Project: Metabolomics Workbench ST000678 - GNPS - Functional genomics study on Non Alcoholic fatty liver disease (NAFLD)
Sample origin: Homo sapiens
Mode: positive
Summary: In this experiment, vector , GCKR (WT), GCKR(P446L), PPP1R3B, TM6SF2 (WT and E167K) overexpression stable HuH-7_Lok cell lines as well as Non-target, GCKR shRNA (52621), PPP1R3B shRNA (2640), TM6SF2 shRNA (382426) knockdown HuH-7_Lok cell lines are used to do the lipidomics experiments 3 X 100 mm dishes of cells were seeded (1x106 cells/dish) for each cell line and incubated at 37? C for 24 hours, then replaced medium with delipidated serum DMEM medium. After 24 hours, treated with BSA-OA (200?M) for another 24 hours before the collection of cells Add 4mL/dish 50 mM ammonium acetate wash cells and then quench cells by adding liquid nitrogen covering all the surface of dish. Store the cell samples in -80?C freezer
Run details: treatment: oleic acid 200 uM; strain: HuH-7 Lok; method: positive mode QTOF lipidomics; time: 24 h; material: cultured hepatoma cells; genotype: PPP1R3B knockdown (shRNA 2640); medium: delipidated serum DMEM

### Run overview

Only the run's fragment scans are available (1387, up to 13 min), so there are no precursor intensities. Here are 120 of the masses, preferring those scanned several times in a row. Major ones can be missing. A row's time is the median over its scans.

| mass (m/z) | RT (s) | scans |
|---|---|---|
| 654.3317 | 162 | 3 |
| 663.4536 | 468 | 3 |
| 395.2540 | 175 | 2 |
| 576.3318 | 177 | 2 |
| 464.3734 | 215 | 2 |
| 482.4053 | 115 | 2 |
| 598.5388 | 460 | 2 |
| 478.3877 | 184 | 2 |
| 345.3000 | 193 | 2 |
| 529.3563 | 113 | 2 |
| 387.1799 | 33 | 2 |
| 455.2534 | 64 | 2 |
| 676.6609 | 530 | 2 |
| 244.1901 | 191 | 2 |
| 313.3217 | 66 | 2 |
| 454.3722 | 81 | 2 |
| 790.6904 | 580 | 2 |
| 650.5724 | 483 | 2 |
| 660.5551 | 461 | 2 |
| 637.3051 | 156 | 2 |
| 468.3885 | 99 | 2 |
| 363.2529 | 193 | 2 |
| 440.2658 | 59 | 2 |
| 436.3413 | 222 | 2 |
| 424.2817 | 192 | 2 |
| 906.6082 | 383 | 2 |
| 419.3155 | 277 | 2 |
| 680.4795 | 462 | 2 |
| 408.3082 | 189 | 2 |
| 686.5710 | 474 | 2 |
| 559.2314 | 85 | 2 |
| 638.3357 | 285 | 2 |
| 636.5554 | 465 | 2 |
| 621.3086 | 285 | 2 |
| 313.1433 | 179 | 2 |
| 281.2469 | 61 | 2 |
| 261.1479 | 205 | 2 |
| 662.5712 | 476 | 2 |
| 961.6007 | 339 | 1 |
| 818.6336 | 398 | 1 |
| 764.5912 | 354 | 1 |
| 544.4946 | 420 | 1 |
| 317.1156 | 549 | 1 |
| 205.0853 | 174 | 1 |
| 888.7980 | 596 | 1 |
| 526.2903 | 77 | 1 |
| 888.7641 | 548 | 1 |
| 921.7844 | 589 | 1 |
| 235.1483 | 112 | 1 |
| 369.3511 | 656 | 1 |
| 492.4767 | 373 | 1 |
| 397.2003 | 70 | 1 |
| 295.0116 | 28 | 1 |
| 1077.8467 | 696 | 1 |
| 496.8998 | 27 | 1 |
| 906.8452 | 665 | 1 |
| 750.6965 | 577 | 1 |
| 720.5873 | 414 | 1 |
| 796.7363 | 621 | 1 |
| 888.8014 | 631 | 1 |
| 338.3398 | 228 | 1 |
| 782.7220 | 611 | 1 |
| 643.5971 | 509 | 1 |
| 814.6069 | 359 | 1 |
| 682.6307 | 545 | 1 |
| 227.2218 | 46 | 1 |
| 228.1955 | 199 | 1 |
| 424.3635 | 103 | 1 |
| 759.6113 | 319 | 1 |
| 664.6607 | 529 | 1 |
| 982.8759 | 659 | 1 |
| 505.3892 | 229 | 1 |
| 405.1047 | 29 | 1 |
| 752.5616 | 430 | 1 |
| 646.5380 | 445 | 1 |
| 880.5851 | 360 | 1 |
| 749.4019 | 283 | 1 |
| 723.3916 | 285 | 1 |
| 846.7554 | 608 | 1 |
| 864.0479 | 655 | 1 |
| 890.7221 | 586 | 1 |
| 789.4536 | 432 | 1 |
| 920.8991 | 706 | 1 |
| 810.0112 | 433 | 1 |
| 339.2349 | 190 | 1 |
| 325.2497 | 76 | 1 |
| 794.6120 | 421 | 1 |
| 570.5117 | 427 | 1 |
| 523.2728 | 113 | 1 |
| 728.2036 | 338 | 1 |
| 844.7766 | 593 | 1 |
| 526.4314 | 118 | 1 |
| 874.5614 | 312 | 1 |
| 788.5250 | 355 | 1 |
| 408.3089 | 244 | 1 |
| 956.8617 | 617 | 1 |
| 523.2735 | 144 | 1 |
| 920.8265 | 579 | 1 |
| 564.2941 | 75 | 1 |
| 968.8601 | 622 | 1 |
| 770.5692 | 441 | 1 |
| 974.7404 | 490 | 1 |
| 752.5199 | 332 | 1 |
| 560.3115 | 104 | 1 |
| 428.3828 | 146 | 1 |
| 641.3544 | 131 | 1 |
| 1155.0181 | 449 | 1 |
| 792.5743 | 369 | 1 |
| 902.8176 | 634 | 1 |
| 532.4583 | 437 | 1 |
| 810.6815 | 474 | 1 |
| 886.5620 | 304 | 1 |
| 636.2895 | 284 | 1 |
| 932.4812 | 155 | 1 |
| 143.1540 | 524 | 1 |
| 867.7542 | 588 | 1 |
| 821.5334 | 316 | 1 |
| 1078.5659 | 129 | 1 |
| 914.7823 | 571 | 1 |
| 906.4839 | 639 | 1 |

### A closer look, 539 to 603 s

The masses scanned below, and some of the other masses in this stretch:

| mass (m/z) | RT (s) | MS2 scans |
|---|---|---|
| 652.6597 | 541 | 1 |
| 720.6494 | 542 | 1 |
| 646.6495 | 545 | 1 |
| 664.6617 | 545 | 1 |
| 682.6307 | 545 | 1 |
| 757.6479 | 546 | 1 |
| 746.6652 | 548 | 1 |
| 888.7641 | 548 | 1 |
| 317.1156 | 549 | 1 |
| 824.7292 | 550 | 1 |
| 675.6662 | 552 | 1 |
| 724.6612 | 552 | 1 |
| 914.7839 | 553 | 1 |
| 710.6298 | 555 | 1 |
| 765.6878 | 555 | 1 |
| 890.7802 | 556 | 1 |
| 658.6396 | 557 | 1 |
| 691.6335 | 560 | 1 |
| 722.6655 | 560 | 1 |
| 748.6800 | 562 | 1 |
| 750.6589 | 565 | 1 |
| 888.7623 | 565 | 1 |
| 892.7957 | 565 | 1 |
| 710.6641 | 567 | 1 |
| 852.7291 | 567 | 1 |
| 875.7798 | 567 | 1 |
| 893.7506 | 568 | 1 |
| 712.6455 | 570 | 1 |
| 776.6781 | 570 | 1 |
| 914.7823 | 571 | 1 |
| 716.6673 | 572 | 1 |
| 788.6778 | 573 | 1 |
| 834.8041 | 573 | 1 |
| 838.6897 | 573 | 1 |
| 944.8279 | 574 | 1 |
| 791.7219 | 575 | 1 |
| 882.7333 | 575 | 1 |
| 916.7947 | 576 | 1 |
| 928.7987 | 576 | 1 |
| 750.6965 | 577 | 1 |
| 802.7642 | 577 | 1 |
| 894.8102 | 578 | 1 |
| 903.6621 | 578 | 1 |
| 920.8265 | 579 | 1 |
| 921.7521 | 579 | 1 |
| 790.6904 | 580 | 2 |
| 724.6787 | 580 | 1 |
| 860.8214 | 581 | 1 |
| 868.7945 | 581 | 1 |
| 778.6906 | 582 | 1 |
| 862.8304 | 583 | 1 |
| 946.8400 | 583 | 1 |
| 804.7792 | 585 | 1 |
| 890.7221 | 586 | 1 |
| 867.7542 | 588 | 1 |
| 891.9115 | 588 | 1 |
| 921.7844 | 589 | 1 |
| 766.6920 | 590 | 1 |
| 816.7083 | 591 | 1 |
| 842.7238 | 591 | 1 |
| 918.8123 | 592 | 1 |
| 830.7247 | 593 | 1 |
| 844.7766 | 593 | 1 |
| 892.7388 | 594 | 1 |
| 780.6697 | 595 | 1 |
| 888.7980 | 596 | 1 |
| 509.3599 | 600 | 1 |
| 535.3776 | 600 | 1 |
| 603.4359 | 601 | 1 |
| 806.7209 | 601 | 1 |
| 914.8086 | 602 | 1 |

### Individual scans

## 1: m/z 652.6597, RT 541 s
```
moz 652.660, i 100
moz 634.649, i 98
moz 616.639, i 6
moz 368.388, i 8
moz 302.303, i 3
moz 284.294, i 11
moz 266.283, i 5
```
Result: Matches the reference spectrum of Cer 42:0;O2: C42H85NO3, ion [M+H]+.
Fragment ions:
m/z 266.283 C18H36N+
m/z 284.294 C18H38NO+
m/z 302.303 C18H40NO2+
m/z 368.388 C24H50NO+
m/z 616.639 C42H82NO+
m/z 634.649 C42H84NO2+
m/z 652.660 precursor

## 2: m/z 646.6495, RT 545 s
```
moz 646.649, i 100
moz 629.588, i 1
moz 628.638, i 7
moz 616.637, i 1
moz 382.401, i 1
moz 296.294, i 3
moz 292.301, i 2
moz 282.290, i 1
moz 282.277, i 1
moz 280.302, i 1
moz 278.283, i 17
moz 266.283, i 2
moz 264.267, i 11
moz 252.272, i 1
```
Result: The ion is C43H84NO2+. Likely class: Sphingolipids.
Fragment ions:
m/z 264.267 C18H34N+
m/z 266.283 C18H36N+
m/z 278.283 C19H36N+
m/z 282.277 C18H36NO+
m/z 292.301 C20H38N+
m/z 296.294 C19H38NO+
m/z 616.637 C42H82NO+
m/z 628.638 C43H82NO+
m/z 646.649 precursor

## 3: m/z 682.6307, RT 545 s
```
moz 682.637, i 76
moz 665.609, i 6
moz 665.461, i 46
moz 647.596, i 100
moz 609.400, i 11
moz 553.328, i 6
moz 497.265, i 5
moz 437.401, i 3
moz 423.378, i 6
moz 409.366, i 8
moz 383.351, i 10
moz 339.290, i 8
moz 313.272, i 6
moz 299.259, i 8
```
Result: Tentative composition C42H84NO5+.
Fragment ions:
m/z 299.259 C18H35O3+
m/z 313.272 C19H37O3+
m/z 339.290 C21H39O3+
m/z 383.351 C24H47O3+
m/z 409.366 C26H49O3+
m/z 647.596 C42H79O4+
m/z 665.609 C42H81O5+
m/z 682.637 precursor

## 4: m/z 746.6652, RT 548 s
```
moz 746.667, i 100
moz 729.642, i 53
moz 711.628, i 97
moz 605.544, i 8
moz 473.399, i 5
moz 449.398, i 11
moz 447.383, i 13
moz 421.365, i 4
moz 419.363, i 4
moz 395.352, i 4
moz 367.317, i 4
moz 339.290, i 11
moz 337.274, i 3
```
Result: Ion C47H88NO5+, likely [M+NH4]+ of C47H84O5; structure open.
Fragment ions:
m/z 339.290 C21H39O3+
m/z 395.352 C25H47O3+
m/z 421.365 C27H49O3+
m/z 447.383 C29H51O3+
m/z 449.398 C29H53O3+
m/z 473.399 C31H53O3+
m/z 711.628 C47H83O4+
m/z 729.642 C47H85O5+
m/z 746.667 precursor

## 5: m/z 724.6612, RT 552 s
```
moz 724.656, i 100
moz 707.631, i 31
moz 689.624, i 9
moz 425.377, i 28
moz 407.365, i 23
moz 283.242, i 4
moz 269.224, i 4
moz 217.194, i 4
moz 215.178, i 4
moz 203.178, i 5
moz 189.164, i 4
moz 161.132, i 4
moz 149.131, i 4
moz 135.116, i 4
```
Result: Ion C48H86NO3+, likely [M+NH4]+ of C48H82O3; structure open.
Fragment ions:
m/z 135.116 C10H15+
m/z 161.132 C12H17+
m/z 189.164 C14H21+
m/z 215.178 C16H23+
m/z 217.194 C16H25+
m/z 283.242 C21H31+
m/z 407.365 C30H47+
m/z 425.377 C30H49O+
m/z 689.624 C48H81O2+
m/z 707.631 C48H83O3+
m/z 724.656 precursor

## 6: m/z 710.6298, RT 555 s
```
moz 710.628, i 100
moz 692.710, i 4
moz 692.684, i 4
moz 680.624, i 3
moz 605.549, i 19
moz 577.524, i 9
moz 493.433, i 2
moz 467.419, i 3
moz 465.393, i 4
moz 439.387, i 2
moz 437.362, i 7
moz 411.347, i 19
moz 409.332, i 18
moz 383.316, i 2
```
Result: The ion is C43H84NO6+.
Fragment ions:
m/z 383.316 C23H43O4+
m/z 409.332 C25H45O4+
m/z 411.347 C25H47O4+
m/z 437.362 C27H49O4+
m/z 465.393 C29H53O4+
m/z 577.524 C40H67NO+•
m/z 605.549 C39H73O4+
m/z 710.628 precursor

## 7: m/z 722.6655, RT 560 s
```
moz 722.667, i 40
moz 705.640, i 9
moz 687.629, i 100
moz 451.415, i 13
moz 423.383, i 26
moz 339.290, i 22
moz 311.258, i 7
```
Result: Lipid: DG 42:2 (C45H84O5, [M+NH4]+). Only the total of carbons and double bonds is known.
Fragment ions:
m/z 311.258 C19H35O3+
m/z 339.290 C21H39O3+
m/z 423.383 C27H51O3+
m/z 451.415 C29H55O3+
m/z 687.629 C45H83O4+
m/z 705.640 C45H85O5+
m/z 722.667 precursor

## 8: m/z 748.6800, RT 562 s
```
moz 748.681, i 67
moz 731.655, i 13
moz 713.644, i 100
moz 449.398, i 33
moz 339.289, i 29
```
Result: DG 18:1_26:2, C47H86O5, [M+NH4]+; diacylglycerol by its class-specific fragments.
Fragment ions:
m/z 339.289 C21H39O3+
m/z 449.398 C29H53O3+
m/z 713.644 C47H85O4+
m/z 731.655 C47H87O5+
m/z 748.681 precursor

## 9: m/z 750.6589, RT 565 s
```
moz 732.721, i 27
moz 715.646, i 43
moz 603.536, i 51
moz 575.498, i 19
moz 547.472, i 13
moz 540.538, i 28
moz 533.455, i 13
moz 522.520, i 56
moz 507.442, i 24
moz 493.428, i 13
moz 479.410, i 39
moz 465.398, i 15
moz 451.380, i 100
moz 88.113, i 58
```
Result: The ion is best explained as C46H88NO6+.
Fragment ions:
m/z 451.380 C28H51O4+
m/z 479.410 C30H55O4+
m/z 507.442 C32H59O4+
m/z 533.455 C34H61O4+
m/z 547.472 C35H63O4+
m/z 603.536 C39H71O4+
m/z 715.646 C46H85NO4+•

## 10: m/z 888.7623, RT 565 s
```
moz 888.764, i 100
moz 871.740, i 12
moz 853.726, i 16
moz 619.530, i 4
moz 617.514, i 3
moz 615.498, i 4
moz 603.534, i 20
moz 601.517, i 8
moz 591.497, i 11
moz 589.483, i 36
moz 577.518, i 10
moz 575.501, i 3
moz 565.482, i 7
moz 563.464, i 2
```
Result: Ion C55H102NO7+, likely [M+NH4]+ of C55H98O7; structure open.
Fragment ions:
m/z 563.464 C35H63O5+
m/z 565.482 C35H65O5+
m/z 575.501 C37H67O4+
m/z 577.518 C37H69O4+
m/z 589.483 C37H65O5+
m/z 591.497 C37H67O5+
m/z 601.517 C39H69O4+
m/z 603.534 C39H71O4+
m/z 615.498 C39H67O5+
m/z 617.514 C39H69O5+
m/z 619.530 C39H71O5+
m/z 853.726 C55H97O6+
m/z 871.740 C55H99O7+
m/z 888.764 precursor

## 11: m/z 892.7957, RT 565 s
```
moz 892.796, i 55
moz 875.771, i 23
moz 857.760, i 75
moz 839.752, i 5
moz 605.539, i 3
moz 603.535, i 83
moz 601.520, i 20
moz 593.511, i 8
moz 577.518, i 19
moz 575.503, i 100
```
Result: Ion C55H106NO7+, likely [M+NH4]+ of C55H102O7; structure open.
Fragment ions:
m/z 575.503 C37H67O4+
m/z 577.518 C37H69O4+
m/z 593.511 C37H69O5+
m/z 603.535 C39H71O4+
m/z 839.752 C55H99O5+
m/z 857.760 C55H101O6+
m/z 875.771 C55H103O7+
m/z 892.796 precursor

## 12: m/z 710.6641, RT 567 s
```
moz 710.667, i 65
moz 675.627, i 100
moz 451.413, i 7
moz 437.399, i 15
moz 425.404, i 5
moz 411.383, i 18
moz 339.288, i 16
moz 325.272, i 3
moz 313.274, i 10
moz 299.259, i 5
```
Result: Ion C44H88NO5+, likely [M+NH4]+ of C44H84O5; structure open.
Fragment ions:
m/z 299.259 C18H35O3+
m/z 313.274 C19H37O3+
m/z 339.288 C21H39O3+
m/z 411.383 C26H51O3+
m/z 437.399 C28H53O3+
m/z 451.413 C29H55O3+
m/z 675.627 C44H83O4+
m/z 710.667 precursor

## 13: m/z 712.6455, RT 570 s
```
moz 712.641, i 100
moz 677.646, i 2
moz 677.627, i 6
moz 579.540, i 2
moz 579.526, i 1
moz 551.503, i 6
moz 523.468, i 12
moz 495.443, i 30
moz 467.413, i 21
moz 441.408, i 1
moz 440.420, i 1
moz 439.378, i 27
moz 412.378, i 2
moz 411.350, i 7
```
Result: triacylglycerol; TG 40:0; C43H82O6; [M+NH4]+.
Fragment ions:
m/z 412.378 C25H50NO3+
m/z 439.378 C27H51O4+
m/z 495.443 C31H59O4+
m/z 523.468 C33H63O4+
m/z 551.503 C35H67O4+
m/z 712.641 precursor

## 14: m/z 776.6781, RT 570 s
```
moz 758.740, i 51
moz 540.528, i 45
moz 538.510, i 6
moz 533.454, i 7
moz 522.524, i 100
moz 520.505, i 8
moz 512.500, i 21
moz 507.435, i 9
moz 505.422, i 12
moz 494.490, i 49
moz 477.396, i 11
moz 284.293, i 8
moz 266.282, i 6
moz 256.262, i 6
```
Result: The ion is C48H90NO6+.
Fragment ions:
m/z 284.293 C18H38NO+
m/z 477.396 C30H53O4+
m/z 494.490 C32H64NO2+
m/z 505.422 C32H57O4+
m/z 512.500 C32H66NO3+
m/z 520.505 C34H66NO2+
m/z 522.524 C34H68NO2+
m/z 533.454 C34H61O4+
m/z 540.528 C38H68O+•

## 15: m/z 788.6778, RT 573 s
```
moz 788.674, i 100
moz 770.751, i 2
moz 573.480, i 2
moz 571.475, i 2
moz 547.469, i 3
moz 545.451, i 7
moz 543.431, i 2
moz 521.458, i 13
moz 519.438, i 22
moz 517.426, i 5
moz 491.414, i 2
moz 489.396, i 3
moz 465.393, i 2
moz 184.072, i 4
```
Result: [M+NH4]+ of TG 46:4, C49H86O6 (rule-based lipid annotation).
Fragment ions:
m/z 465.393 C29H53O4+
m/z 489.396 C31H53O4+
m/z 517.426 C33H57O4+
m/z 519.438 C33H59O4+
m/z 521.458 C33H61O4+
m/z 547.469 C35H63O4+
m/z 788.674 precursor

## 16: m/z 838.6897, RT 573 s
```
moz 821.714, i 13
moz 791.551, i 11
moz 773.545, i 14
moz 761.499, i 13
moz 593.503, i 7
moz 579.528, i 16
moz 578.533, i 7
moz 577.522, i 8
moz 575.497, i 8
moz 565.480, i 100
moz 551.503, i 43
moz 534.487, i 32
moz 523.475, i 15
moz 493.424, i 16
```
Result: The ion is C53H92NO6+. Likely class: Glycerolipids.
Fragment ions:
m/z 493.424 C31H57O4+
m/z 523.475 C36H61NO+•
m/z 534.487 C34H64NO3+
m/z 551.503 C35H67O4+
m/z 565.480 C35H65O5+

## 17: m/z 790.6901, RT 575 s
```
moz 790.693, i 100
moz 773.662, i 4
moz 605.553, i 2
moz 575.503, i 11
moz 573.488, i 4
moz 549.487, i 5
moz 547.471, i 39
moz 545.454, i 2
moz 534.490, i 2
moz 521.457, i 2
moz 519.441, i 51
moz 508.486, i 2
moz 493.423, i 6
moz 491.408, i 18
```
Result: [M+NH4]+ of TG 46:3, C49H88O6 (rule-based lipid annotation).
Fragment ions:
m/z 491.408 C31H55O4+
m/z 493.423 C31H57O4+
m/z 519.441 C33H59O4+
m/z 521.457 C33H61O4+
m/z 545.454 C35H61O4+
m/z 547.471 C35H63O4+
m/z 549.487 C35H65O4+
m/z 573.488 C37H65O4+
m/z 575.503 C37H67O4+
m/z 773.662 C49H89O6+
m/z 790.693 precursor

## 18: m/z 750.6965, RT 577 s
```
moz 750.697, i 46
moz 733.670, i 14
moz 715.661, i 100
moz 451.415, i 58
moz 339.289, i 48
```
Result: [M+NH4]+ of DG 18:1_26:1, C47H88O5 (rule-based lipid annotation).
Fragment ions:
m/z 339.289 C21H39O3+
m/z 451.415 C29H55O3+
m/z 715.661 C47H87O4+
m/z 733.670 C47H89O5+
m/z 750.697 precursor

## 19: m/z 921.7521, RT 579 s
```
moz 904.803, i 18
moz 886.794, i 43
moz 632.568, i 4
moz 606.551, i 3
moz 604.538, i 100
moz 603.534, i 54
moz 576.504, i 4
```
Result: Tentative composition C57H102NaO7+.

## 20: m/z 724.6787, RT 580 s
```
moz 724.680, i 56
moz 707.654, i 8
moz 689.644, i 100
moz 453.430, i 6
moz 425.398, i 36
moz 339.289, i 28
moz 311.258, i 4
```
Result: Fragments are those of a diacylglycerol. Mass fits DG 18:1_24:0, C45H86O5, as [M+NH4]+.
Fragment ions:
m/z 311.258 C19H35O3+
m/z 339.289 C21H39O3+
m/z 425.398 C27H53O3+
m/z 453.430 C29H57O3+
m/z 689.644 C45H85O4+
m/z 707.654 C45H87O5+
m/z 724.680 precursor

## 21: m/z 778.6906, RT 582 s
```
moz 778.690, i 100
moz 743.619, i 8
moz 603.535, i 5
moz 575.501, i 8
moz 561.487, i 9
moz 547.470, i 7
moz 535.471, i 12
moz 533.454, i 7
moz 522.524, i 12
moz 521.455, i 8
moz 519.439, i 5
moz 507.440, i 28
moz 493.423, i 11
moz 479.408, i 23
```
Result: The ion is C48H92NO6+.
Fragment ions:
m/z 479.408 C30H55O4+
m/z 493.423 C31H57O4+
m/z 507.440 C32H59O4+
m/z 519.439 C33H59O4+
m/z 521.455 C33H61O4+
m/z 522.524 C34H68NO2+
m/z 533.454 C34H61O4+
m/z 535.471 C34H63O4+
m/z 547.470 C35H63O4+
m/z 561.487 C36H65O4+
m/z 575.501 C37H67O4+
m/z 603.535 C39H71O4+
m/z 778.690 precursor

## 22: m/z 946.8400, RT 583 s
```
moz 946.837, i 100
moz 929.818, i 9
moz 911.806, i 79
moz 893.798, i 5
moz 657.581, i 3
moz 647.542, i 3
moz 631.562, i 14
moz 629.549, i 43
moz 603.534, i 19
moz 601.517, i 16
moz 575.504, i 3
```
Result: Tentative composition C59H112NO7+.
Fragment ions:
m/z 601.517 C39H69O4+
m/z 603.534 C39H71O4+
m/z 629.549 C41H73O4+
m/z 631.562 C41H75O4+
m/z 657.581 C43H77O4+
m/z 893.798 C59H105O5+
m/z 911.806 C59H107O6+
m/z 929.818 C59H109O7+
m/z 946.837 precursor

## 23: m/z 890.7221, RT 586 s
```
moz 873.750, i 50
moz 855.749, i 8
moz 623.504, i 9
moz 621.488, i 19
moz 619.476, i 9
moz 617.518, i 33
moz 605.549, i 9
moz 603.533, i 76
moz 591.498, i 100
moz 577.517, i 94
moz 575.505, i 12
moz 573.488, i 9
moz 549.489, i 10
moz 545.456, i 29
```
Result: The ion is C57H96NO6+.
Fragment ions:
m/z 545.456 C35H61O4+
m/z 549.489 C35H65O4+
m/z 573.488 C37H65O4+
m/z 575.505 C37H67O4+
m/z 577.517 C37H69O4+
m/z 591.498 C37H67O5+
m/z 603.533 C39H71O4+
m/z 605.549 C39H73O4+
m/z 617.518 C42H67NO2+•
m/z 621.488 C41H65O4+
m/z 623.504 C41H67O4+

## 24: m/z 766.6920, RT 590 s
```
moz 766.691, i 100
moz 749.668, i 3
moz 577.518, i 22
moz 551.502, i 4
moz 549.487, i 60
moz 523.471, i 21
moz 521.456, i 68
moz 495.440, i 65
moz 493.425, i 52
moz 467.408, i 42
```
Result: Lipid: TG 44:1 (C47H88O6, [M+NH4]+).
Fragment ions:
m/z 467.408 C29H55O4+
m/z 493.425 C31H57O4+
m/z 495.440 C31H59O4+
m/z 521.456 C33H61O4+
m/z 523.471 C33H63O4+
m/z 549.487 C35H65O4+
m/z 551.502 C35H67O4+
m/z 577.518 C37H69O4+
m/z 766.691 precursor

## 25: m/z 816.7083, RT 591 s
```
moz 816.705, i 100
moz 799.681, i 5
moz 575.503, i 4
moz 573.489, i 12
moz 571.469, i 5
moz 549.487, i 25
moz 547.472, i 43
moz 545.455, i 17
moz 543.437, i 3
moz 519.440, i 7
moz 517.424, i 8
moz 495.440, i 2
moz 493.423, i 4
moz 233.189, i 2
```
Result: Lipid: TG 48:4 (C51H90O6, [M+NH4]+).
Fragment ions:
m/z 233.189 C16H25O+
m/z 493.423 C31H57O4+
m/z 495.440 C31H59O4+
m/z 517.424 C33H57O4+
m/z 519.440 C33H59O4+
m/z 543.437 C35H59O4+
m/z 545.455 C35H61O4+
m/z 547.472 C35H63O4+
m/z 549.487 C35H65O4+
m/z 571.469 C37H63O4+
m/z 573.489 C37H65O4+
m/z 575.503 C37H67O4+
m/z 799.681 C51H91O6+
m/z 816.705 precursor

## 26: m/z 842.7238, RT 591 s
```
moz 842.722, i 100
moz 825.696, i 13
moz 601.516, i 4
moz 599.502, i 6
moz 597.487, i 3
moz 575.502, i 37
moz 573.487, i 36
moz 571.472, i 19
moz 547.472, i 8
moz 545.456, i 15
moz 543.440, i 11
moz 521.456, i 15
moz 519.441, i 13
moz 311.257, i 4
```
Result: triacylglycerol; TG 50:5; C53H92O6; [M+NH4]+.
Fragment ions:
m/z 311.257 C19H35O3+
m/z 519.441 C33H59O4+
m/z 521.456 C33H61O4+
m/z 543.440 C35H59O4+
m/z 545.456 C35H61O4+
m/z 547.472 C35H63O4+
m/z 571.472 C37H63O4+
m/z 573.487 C37H65O4+
m/z 575.502 C37H67O4+
m/z 597.487 C39H65O4+
m/z 599.502 C39H67O4+
m/z 601.516 C39H69O4+
m/z 825.696 C53H93O6+
m/z 842.722 precursor

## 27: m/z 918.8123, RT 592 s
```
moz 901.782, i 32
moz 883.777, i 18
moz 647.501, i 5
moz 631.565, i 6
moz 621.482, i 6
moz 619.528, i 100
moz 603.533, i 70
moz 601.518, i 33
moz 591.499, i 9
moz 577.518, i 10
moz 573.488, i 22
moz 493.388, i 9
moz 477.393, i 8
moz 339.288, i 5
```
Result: Tentative composition C57H108NO7+.
Fragment ions:
m/z 339.288 C21H39O3+
m/z 477.393 C30H53O4+
m/z 493.388 C30H53O5+
m/z 573.488 C37H65O4+
m/z 577.518 C37H69O4+
m/z 591.499 C37H67O5+
m/z 601.518 C39H69O4+
m/z 603.533 C39H71O4+
m/z 619.528 C39H71O5+
m/z 631.565 C41H75O4+
m/z 883.777 C57H103O6+
m/z 901.782 C57H105O7+

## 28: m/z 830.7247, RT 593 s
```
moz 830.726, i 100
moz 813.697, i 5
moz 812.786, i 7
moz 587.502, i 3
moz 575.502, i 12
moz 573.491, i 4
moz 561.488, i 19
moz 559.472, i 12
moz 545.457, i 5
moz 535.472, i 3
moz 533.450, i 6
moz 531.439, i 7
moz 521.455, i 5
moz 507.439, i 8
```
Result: [M+NH4]+ of TG 49:4, C52H92O6 (rule-based lipid annotation).
Fragment ions:
m/z 507.439 C32H59O4+
m/z 521.455 C33H61O4+
m/z 531.439 C34H59O4+
m/z 535.472 C34H63O4+
m/z 545.457 C35H61O4+
m/z 559.472 C36H63O4+
m/z 561.488 C36H65O4+
m/z 575.502 C37H67O4+
m/z 587.502 C38H67O4+
m/z 813.697 C52H93O6+
m/z 830.726 precursor

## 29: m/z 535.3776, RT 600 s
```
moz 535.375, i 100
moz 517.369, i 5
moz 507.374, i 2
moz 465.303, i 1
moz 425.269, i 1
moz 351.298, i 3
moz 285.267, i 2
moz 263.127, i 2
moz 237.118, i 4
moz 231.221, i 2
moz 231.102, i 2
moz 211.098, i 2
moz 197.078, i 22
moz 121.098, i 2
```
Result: Precursor loses H2O to 517.369.

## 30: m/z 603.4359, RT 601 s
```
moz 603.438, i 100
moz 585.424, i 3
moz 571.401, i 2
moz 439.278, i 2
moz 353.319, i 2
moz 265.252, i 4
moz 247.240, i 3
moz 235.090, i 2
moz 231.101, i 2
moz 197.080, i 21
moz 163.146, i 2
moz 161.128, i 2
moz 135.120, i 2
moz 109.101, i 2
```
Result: Precursor loses H2O to 585.424. Small ions: 109.101 C8H13+.

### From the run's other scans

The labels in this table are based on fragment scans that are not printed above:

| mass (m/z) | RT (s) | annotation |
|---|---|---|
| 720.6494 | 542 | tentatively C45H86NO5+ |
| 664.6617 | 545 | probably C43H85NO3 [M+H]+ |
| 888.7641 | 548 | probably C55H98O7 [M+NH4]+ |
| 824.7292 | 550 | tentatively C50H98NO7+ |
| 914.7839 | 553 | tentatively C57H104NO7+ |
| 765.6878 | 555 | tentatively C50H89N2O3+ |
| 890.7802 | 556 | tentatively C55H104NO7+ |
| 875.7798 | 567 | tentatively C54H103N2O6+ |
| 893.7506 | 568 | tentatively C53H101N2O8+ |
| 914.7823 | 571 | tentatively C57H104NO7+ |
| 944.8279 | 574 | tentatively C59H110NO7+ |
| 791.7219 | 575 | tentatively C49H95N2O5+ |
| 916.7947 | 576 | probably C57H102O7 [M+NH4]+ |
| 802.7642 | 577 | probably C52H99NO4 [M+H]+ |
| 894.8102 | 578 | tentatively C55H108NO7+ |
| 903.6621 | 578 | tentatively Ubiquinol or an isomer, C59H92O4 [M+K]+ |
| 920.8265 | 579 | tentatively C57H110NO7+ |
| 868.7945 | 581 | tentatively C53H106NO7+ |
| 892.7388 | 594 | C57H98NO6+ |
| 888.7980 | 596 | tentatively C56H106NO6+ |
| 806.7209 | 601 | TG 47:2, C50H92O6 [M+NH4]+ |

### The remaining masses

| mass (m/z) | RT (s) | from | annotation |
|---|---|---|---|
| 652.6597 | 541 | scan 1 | putatively Cer 42:0;O2, C42H85NO3 [M+H]+ |
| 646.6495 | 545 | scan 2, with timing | probably [M+H-H2O]+ of the molecule that gives 664.6617 (C43H85NO3) |
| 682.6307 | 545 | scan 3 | tentatively C42H84NO5+ |
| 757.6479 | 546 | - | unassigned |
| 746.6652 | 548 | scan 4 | probably C47H84O5 [M+NH4]+ |
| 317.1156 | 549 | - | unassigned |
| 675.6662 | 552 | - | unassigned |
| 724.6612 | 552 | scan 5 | probably C48H82O3 [M+NH4]+ |
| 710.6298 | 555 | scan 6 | C43H84NO6+ |
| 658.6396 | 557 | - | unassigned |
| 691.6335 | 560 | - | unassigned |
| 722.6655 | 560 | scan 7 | DG 42:2, C45H84O5 [M+NH4]+ |
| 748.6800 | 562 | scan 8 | DG 18:1_26:2, C47H86O5 [M+NH4]+ |
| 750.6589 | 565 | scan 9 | C46H88NO6+ |
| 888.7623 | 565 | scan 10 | probably C55H98O7 [M+NH4]+ |
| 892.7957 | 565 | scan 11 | probably C55H102O7 [M+NH4]+ |
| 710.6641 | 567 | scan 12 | probably C44H84O5 [M+NH4]+ |
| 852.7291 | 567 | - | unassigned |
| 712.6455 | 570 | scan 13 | TG 40:0, C43H82O6 [M+NH4]+ |
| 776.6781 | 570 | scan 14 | C48H90NO6+ |
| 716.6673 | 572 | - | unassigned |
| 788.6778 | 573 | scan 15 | TG 46:4, C49H86O6 [M+NH4]+ |
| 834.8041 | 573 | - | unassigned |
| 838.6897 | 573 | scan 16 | C53H92NO6+ |
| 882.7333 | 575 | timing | probably [M+NH4]+ of the molecule that gives 903.6621 (tentatively Ubiquinol or an isomer) |
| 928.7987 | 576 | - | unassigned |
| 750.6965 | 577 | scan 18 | DG 18:1_26:1, C47H88O5 [M+NH4]+ |
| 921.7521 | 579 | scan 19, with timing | probably [M+Na]+ of the molecule that gives 916.7947 (C57H102O7) |
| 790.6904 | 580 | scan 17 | TG 46:3, C49H88O6 [M+NH4]+ |
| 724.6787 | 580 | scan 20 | DG 18:1_24:0, C45H86O5 [M+NH4]+ |
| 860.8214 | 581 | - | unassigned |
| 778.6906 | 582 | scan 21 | C48H92NO6+ |
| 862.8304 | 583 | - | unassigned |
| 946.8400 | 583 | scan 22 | tentatively C59H112NO7+ |
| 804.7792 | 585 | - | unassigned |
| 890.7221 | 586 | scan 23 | C57H96NO6+ |
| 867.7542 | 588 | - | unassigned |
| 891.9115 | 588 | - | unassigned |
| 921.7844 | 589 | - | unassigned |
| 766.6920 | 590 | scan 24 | TG 44:1, C47H88O6 [M+NH4]+ |
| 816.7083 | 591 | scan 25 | TG 48:4, C51H90O6 [M+NH4]+ |
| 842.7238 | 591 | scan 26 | TG 50:5, C53H92O6 [M+NH4]+ |
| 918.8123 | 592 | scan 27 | tentatively C57H108NO7+ |
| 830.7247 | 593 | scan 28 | TG 49:4, C52H92O6 [M+NH4]+ |
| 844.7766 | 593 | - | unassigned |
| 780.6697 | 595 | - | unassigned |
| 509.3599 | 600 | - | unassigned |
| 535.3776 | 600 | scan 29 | unassigned |
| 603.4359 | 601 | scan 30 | unassigned |
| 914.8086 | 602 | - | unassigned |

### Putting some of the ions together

- At 545 s, 2 masses probably come from one molecule, C43H85NO3: 664.6617 [M+H]+ and 646.6495 [M+H-H2O]+.
- At 576 s, 2 masses probably come from one molecule, C57H102O7: 916.7947 [M+NH4]+ and 921.7521 [M+Na]+.
- At 578 s, 2 masses probably come from one molecule, tentatively Ubiquinol or an isomer (C59H92O4): 903.6621 [M+K]+ and 882.7333 [M+NH4]+.